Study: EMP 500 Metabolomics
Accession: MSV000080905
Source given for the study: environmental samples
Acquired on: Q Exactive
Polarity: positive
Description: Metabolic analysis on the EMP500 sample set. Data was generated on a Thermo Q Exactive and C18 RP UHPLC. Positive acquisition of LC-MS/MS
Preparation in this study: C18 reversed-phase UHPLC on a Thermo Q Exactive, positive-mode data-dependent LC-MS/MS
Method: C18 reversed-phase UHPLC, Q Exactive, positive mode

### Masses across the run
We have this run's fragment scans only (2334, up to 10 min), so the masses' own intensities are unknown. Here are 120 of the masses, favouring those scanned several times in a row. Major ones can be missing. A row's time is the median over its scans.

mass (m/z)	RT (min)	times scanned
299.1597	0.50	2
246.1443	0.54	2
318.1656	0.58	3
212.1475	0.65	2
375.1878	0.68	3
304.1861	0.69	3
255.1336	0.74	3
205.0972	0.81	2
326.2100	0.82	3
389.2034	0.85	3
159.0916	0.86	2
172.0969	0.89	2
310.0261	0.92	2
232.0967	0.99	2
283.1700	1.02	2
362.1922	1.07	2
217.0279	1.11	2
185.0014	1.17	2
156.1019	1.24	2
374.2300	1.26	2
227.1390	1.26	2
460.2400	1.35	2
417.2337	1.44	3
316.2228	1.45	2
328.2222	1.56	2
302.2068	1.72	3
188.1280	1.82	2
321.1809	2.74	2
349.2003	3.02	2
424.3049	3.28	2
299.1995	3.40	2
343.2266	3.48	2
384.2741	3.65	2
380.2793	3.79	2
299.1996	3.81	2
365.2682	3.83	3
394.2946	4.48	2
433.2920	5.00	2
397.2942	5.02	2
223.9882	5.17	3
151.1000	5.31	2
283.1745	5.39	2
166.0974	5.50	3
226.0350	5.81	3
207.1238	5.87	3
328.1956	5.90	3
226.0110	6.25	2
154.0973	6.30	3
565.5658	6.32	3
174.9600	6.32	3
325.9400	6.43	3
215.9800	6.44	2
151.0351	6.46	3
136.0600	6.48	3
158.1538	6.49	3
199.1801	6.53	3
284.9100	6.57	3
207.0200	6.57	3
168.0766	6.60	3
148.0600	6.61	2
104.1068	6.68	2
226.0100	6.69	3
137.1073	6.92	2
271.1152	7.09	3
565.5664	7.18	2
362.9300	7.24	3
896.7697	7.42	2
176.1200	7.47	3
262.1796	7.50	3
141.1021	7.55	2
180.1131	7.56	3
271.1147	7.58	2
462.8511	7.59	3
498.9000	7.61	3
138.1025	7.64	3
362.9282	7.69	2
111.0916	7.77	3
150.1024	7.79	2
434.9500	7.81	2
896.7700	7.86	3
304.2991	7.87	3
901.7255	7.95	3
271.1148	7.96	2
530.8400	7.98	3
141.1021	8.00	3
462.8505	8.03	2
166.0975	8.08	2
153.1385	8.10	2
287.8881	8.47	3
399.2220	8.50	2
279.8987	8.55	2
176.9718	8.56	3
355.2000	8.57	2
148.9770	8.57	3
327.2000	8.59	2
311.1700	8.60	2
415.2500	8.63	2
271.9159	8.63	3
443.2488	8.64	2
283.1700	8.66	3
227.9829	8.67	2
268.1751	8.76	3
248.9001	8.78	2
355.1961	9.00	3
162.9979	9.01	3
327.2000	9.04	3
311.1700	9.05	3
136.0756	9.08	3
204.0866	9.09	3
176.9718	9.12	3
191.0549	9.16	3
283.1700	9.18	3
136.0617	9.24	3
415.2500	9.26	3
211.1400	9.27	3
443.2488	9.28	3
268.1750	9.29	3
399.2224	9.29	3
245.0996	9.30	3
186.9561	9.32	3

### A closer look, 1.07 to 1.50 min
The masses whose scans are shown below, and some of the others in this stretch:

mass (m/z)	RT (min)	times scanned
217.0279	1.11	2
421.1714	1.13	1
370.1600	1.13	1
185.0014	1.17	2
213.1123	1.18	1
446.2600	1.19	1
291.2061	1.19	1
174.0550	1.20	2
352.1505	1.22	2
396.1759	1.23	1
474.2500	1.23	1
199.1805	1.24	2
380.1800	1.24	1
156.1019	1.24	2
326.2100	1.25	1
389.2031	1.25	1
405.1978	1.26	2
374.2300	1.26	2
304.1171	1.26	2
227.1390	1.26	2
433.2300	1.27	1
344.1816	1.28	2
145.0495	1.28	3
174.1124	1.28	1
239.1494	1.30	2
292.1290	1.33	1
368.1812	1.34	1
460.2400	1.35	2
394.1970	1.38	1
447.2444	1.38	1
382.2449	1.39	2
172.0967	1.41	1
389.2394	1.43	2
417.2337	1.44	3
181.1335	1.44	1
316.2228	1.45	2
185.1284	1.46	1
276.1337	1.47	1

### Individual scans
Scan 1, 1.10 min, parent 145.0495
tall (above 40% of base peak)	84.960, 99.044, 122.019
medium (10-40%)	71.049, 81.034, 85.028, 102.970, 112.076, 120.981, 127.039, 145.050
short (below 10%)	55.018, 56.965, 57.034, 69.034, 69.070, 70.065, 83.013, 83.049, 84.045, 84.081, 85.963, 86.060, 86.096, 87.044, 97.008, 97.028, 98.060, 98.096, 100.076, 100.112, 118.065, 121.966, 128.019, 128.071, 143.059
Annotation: Ion formula probably C6H9O4+. Much of the strong signal is not assigned to this ion.

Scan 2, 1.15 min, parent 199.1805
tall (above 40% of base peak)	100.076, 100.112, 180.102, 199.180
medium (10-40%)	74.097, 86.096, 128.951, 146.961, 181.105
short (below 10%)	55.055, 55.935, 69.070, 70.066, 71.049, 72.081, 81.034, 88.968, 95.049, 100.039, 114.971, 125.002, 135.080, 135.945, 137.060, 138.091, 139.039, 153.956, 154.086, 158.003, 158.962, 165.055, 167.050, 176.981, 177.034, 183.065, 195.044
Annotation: Ion C11H23N2O+, likely [M+H]+ of C11H22N2O; structure open. Likely class: Organic carbonic acids and derivatives. A better scan would help confirm this.
Assigned peaks:
- 199.180 C11H23N2O+ precursor
- 100.112 C6H14N+
- 100.076 C5H10NO+
- 95.049 C6H7O+
- 86.096 C5H12N+
- 81.034 C5H5O+
- 74.097 C4H12N+
- 72.081 C4H10N+
- 70.066 C4H8N+
- 69.070 C5H9+
Possible structures for C11H22N2O [M+H]+ (probability):
- 3-cyclohexyl-1,1-diethylurea, CCN(CC)C(=O)NC1CCCCC1, p=23%
- 3-(cyclopentylmethyl)-1,1-diethylurea, CCN(CC)C(=O)NCC1CCCC1, p=3%
- not listed, p=74%

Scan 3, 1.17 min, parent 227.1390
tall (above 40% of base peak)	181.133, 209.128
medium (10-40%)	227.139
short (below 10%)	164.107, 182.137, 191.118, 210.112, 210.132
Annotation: Ion C11H19N2O3+, likely [M+H]+ of C11H18N2O3; structure open.
Assigned peaks:
- 227.139 C11H19N2O3+ precursor
- 210.112 C11H16NO3+
- 209.128 C11H17N2O2+
- 181.133 C10H17N2O+
- 164.107 C10H14NO+

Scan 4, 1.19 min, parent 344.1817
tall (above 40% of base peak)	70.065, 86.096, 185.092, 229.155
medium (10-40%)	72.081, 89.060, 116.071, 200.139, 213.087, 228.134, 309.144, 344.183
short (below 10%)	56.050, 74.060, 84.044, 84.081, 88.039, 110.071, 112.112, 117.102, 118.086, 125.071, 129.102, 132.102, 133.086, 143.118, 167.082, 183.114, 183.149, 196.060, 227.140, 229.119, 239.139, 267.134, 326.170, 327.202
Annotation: [M+H]+ of C15H25N3O6; a weak lead is Asp-Pro-Ile, CCC(C)C(NC(=O)C1CCCN1C(=O)C(N)CC(=O)O)C(=O)O or something close to it.
Assigned peaks:
- 344.183 C15H26N3O6+ precursor
- 309.144 C15H21N2O5+
- 267.134 C13H19N2O4+
- 239.139 C12H19N2O3+
- 229.155 C11H21N2O3+
- 228.134 C10H18N3O3+
- 213.087 C9H13N2O4+
- 200.139 C9H18N3O2+
- 196.060 C9H10NO4+
- 185.092 C8H13N2O3+
- 183.114 C9H15N2O2+
- 167.082 C8H11N2O2+
- 133.086 C6H13O3+
- 132.102 C6H14NO2+
- 129.102 C6H13N2O+
- 125.071 C6H9N2O+
- 116.071 C5H10NO2+
- 112.112 C7H14N+
- 110.071 C5H8N3+
- 89.060 C4H9O2+
- 88.039 C3H6NO2+
- 86.096 C5H12N+
- 84.081 C5H10N+
- 84.044 C4H6NO+
- 72.081 C4H10N+
- 70.065 C4H8N+
Possible structures for C15H25N3O6 [M+H]+ (probability):
- Asp-Pro-Ile, CCC(C)C(NC(=O)C1CCCN1C(=O)C(N)CC(=O)O)C(=O)O, p=24%
- Asp-Pro-Leu, CC(C)CC(NC(=O)C1CCCN1C(=O)C(N)CC(=O)O)C(=O)O, p=16%
- not listed, p=60%

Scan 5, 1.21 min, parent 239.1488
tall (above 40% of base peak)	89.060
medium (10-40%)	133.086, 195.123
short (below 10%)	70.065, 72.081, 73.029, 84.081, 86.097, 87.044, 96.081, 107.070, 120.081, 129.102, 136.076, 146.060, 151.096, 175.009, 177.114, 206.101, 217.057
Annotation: [M+H]+ of C10H22O6, probably pentaethylene glycol, OCCOCCOCCOCCOCCO. Likely class: Organooxygen compounds.
Assigned peaks:
- 195.123 C8H19O5+
- 133.086 C6H13O3+ (*CCOCCOCCO)
- 89.060 C4H9O2+ (*CCOCCO)
- 73.029 C3H5O2+
Possible structures for C10H22O6 [M+H]+ (probability):
- pentaethylene glycol, OCCOCCOCCOCCOCCO, p=77%
- not listed, p=23%

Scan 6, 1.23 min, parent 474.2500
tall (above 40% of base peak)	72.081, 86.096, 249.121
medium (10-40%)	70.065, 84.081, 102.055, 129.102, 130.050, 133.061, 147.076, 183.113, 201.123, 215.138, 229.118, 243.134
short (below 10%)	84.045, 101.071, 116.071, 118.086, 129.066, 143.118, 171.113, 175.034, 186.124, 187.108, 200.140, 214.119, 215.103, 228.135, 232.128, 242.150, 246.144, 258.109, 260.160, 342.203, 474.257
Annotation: Small ions: 147.076 C5H11N2O3+, 143.118 C7H15N2O+, 130.050 C5H8NO3+, 129.102 C6H13N2O+, 129.066 C5H9N2O2+, 118.086 C5H12NO2+, 102.055 C4H8NO2+, 101.071 C4H9N2O+, 86.096 C5H12N+, 84.081 C5H10N+, 84.045 C4H6NO+, 72.081 C4H10N+, 70.065 C4H8N+. Possible markers: 86.096 (leucine or isoleucine immonium), 84.081 (lysine or pipecolate immonium), 70.065 (proline immonium).

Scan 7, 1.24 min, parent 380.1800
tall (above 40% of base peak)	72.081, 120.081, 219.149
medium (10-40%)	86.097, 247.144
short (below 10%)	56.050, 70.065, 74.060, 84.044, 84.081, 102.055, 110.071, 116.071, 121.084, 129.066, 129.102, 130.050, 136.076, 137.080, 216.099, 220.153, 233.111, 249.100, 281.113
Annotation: [M+H]+ of C18H25N3O6; a weak lead is Val-Phe-Asp, CC(C)C(N)C(=O)NC(Cc1ccccc1)C(=O)NC(CC(=O)O)C(=O)O or something close to it. Likely class: Polypeptides.
Assigned peaks:
- 281.113 C13H17N2O5+
- 247.144 C14H19N2O2+
- 219.149 C13H19N2O+
- 216.099 C8H14N3O4+
- 136.076 C8H10NO+
- 129.102 C6H13N2O+
- 120.081 C8H10N+
- 116.071 C5H10NO2+
- 110.071 C5H8N3+
- 86.097 C5H12N+
- 84.081 C5H10N+
- 84.044 C4H6NO+
- 74.060 C3H8NO+
- 72.081 C4H10N+
- 70.065 C4H8N+

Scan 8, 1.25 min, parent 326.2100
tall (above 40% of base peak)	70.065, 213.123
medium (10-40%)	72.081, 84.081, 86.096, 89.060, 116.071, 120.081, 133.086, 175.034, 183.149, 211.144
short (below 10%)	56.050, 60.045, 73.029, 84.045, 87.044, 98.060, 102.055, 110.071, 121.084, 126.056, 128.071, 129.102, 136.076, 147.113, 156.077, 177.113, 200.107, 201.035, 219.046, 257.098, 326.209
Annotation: Ion C16H28N3O4+, likely [M+H]+ of C16H27N3O4; structure open.
Assigned peaks:
- 326.209 C16H28N3O4+ precursor
- 213.123 C10H17N2O3+
- 211.144 C11H19N2O2+
- 183.149 C10H19N2O+
- 156.077 C6H10N3O2+
- 147.113 C6H15N2O2+
- 136.076 C8H10NO+
- 129.102 C6H13N2O+
- 126.056 C6H8NO2+
- 120.081 C8H10N+
- 116.071 C5H10NO2+
- 110.071 C5H8N3+
- 98.060 C5H8NO+
- 87.044 C4H7O2+
- 86.096 C5H12N+
- 84.081 C5H10N+
- 84.045 C4H6NO+
- 72.081 C4H10N+
- 70.065 C4H8N+
Possible structures for C16H27N3O4 [M+H]+ (probability):
- Ile-Pro-Pro, CCC(C)C(N)C(=O)N1CCCC1C(=O)N1CCCC1C(=O)O, p=18%
- Leu-Pro-Pro, CC(C)CC(N)C(=O)N1CCCC1C(=O)N1CCCC1C(=O)O, p=11%
- not listed, p=71%

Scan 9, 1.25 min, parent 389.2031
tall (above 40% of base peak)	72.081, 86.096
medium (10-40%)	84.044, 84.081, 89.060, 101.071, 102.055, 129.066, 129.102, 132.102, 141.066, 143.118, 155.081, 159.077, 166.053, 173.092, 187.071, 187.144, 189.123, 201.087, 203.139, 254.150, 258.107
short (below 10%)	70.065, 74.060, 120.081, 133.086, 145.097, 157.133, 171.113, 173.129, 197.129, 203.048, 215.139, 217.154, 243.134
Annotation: Ion C16H29N4O7+, likely [M+H]+ of C16H28N4O7; structure open.
Assigned peaks:
- 258.107 C10H16N3O5+
- 254.150 C12H20N3O3+
- 243.134 C11H19N2O4+
- 217.154 C10H21N2O3+
- 215.139 C10H19N2O3+
- 203.139 C9H19N2O3+
- 201.087 C8H13N2O4+
- 197.129 C10H17N2O2+
- 189.123 C8H17N2O3+
- 187.144 C9H19N2O2+
- 187.071 C7H11N2O4+
- 173.129 C8H17N2O2+
- 173.092 C7H13N2O3+
- 171.113 C8H15N2O2+
- 166.053 C11H6N2+•
- 159.077 C6H11N2O3+
- 157.133 C8H17N2O+
- 155.081 C7H11N2O2+
- 145.097 C6H13N2O2+
- 143.118 C7H15N2O+
- 141.066 C6H9N2O2+
- 133.086 C6H13O3+
- 132.102 C6H14NO2+
- 129.102 C6H13N2O+
- 129.066 C5H9N2O2+
- 120.081 C8H10N+
- 102.055 C4H8NO2+
- 101.071 C4H9N2O+
- 89.060 C4H9O2+
- 86.096 C5H12N+
- 84.081 C5H10N+
- 84.044 C4H6NO+
- 74.060 C3H8NO+
- 72.081 C4H10N+
- 70.065 C4H8N+

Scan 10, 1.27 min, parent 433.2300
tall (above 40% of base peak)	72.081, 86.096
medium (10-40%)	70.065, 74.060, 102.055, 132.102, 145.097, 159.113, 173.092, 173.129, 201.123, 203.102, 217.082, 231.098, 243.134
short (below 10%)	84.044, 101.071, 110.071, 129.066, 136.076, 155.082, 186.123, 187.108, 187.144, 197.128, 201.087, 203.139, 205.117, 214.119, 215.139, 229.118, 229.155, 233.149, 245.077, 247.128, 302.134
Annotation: Ion C18H33N4O8+, likely [M+H]+ of C18H32N4O8; structure open. Likely class: Polypeptides.
Assigned peaks:
- 302.134 C12H20N3O6+
- 247.128 C10H19N2O5+
- 245.077 C9H13N2O6+
- 243.134 C11H19N2O4+
- 233.149 C10H21N2O4+
- 231.098 C9H15N2O5+
- 229.155 C11H21N2O3+
- 229.118 C10H17N2O4+
- 217.082 C8H13N2O5+
- 215.139 C10H19N2O3+
- 214.119 C9H16N3O3+
- 205.117 C8H17N2O4+
- 203.139 C9H19N2O3+
- 203.102 C8H15N2O4+
- 201.123 C9H17N2O3+
- 201.087 C8H13N2O4+
- 197.128 C10H17N2O2+
- 187.144 C9H19N2O2+
- 187.108 C8H15N2O3+
- 186.123 C8H16N3O2+
- 173.129 C8H17N2O2+
- 173.092 C7H13N2O3+
- 159.113 C7H15N2O2+
- 155.082 C7H11N2O2+
- 145.097 C6H13N2O2+
- 136.076 C8H10NO+
- 132.102 C6H14NO2+
- 129.066 C5H9N2O2+
- 110.071 C5H8N3+
- 102.055 C4H8NO2+
- 101.071 C4H9N2O+
- 86.096 C5H12N+
- 84.044 C4H6NO+
- 74.060 C3H8NO+
- 72.081 C4H10N+
- 70.065 C4H8N+

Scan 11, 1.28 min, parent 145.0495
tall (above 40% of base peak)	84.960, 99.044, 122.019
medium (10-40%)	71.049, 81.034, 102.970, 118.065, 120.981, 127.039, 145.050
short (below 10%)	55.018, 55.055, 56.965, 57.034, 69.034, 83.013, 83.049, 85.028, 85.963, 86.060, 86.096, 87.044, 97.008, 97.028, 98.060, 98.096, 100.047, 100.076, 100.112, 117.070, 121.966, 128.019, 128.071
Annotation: Ion formula probably C6H9O4+. Much of the strong signal is not assigned to this ion.

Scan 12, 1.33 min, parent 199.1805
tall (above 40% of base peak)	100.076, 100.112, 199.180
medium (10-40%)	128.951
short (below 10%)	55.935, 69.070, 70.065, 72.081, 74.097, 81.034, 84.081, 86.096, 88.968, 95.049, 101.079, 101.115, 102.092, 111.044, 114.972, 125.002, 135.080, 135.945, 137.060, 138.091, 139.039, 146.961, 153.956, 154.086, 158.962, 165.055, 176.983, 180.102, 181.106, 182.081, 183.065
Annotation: Ion C11H23N2O+, likely [M+H]+ of C11H22N2O; structure open. Likely class: Organic carbonic acids and derivatives. A better scan would help confirm this.
Assigned peaks:
- 199.180 C11H23N2O+ precursor
- 100.112 C6H14N+
- 100.076 C5H10NO+
- 86.096 C5H12N+
- 74.097 C4H12N+
Possible structures for C11H22N2O [M+H]+ (probability):
- 3-cyclohexyl-1,1-diethylurea, CCN(CC)C(=O)NC1CCCCC1, p=23%
- 3-(cyclopentylmethyl)-1,1-diethylurea, CCN(CC)C(=O)NCC1CCCC1, p=3%
- not listed, p=74%

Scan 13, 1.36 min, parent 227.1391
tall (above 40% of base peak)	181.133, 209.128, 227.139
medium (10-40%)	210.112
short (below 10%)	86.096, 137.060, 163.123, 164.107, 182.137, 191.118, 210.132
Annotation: Ion C11H19N2O3+, likely [M+H]+ of C11H18N2O3; structure open.
Assigned peaks:
- 227.139 C11H19N2O3+ precursor
- 210.112 C11H16NO3+
- 209.128 C11H17N2O2+
- 181.133 C10H17N2O+
- 164.107 C10H14NO+

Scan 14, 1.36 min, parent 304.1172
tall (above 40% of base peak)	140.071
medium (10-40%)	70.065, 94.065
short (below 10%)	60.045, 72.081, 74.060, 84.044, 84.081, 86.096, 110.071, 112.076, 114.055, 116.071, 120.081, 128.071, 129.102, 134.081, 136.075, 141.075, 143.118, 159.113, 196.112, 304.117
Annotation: Ion formula probably C16H18NO5+.
Assigned peaks:
- 304.117 C16H18NO5+ precursor
- 140.071 C7H10NO2+
- 120.081 C8H10N+
- 112.076 C6H10NO+
- 94.065 C6H8N+
- 86.096 C5H12N+
- 84.081 C5H10N+
- 74.060 C3H8NO+
- 72.081 C4H10N+
- 70.065 C4H8N+

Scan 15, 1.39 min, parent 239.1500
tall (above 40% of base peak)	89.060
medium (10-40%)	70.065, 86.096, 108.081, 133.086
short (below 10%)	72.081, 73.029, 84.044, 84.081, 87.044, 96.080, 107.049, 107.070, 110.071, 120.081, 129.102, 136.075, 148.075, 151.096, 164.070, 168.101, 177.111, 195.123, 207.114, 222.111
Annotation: Small ions: 120.081 C8H10N+, 108.081 C7H10N+, 89.060 C4H9O2+, 86.096 C5H12N+, 84.081 C5H10N+, 70.065 C4H8N+. Possible markers: 89.060 (polyethylene glycol unit).

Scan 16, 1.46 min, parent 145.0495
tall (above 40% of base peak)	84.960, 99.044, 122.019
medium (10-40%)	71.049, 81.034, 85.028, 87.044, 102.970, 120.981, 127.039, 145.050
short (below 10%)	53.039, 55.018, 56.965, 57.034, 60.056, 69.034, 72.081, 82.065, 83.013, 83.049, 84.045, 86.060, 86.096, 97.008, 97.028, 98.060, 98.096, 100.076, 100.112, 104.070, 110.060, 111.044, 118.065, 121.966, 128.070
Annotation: Ion formula probably C6H9O4+. Much of the strong signal is not assigned to this ion.

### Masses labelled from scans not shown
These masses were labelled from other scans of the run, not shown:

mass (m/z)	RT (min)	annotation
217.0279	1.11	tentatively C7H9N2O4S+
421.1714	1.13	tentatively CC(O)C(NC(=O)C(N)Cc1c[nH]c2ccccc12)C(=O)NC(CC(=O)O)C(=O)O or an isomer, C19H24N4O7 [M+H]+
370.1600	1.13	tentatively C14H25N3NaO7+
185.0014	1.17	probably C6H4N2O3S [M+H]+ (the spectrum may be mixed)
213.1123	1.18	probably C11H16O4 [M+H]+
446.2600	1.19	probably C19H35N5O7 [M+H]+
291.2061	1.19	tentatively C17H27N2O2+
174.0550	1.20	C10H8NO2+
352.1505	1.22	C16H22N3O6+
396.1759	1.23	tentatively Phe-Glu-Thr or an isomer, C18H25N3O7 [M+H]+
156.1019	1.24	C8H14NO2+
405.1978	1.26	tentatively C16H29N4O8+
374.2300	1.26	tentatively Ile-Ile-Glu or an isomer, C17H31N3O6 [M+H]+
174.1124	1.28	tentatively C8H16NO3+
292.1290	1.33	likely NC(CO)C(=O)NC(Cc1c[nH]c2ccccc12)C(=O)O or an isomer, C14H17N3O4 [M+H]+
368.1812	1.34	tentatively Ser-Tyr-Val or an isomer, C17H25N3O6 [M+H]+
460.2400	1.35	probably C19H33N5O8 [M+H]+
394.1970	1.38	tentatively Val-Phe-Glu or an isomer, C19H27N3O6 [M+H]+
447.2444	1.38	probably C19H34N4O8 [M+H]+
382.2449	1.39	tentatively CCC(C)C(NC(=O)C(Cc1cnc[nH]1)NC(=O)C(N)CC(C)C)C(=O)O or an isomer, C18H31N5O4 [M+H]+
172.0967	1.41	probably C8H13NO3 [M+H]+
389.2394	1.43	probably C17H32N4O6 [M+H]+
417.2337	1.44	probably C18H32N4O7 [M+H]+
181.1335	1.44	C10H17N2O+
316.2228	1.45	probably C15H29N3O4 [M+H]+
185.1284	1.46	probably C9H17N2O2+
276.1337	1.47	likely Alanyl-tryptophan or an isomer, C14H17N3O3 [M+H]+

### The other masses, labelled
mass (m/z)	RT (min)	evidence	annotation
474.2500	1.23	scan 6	unknown
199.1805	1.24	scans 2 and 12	probably C11H22N2O [M+H]+
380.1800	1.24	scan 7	tentatively Val-Phe-Asp or an isomer, C18H25N3O6 [M+H]+
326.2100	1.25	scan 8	probably C16H27N3O4 [M+H]+
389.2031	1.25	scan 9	probably C16H28N4O7 [M+H]+
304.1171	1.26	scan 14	tentatively C16H18NO5+
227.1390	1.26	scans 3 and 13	probably C11H18N2O3 [M+H]+
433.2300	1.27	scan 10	probably C18H32N4O8 [M+H]+
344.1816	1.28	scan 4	tentatively Asp-Pro-Ile or an isomer, C15H25N3O6 [M+H]+
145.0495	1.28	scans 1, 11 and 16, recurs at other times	tentatively C6H9O4+ (the spectrum may be mixed) (perhaps background, or a peak's tail)
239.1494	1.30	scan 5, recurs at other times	likely pentaethylene glycol, C10H22O6 [M+H]+, usually a lab contaminant (perhaps background, or a peak's tail)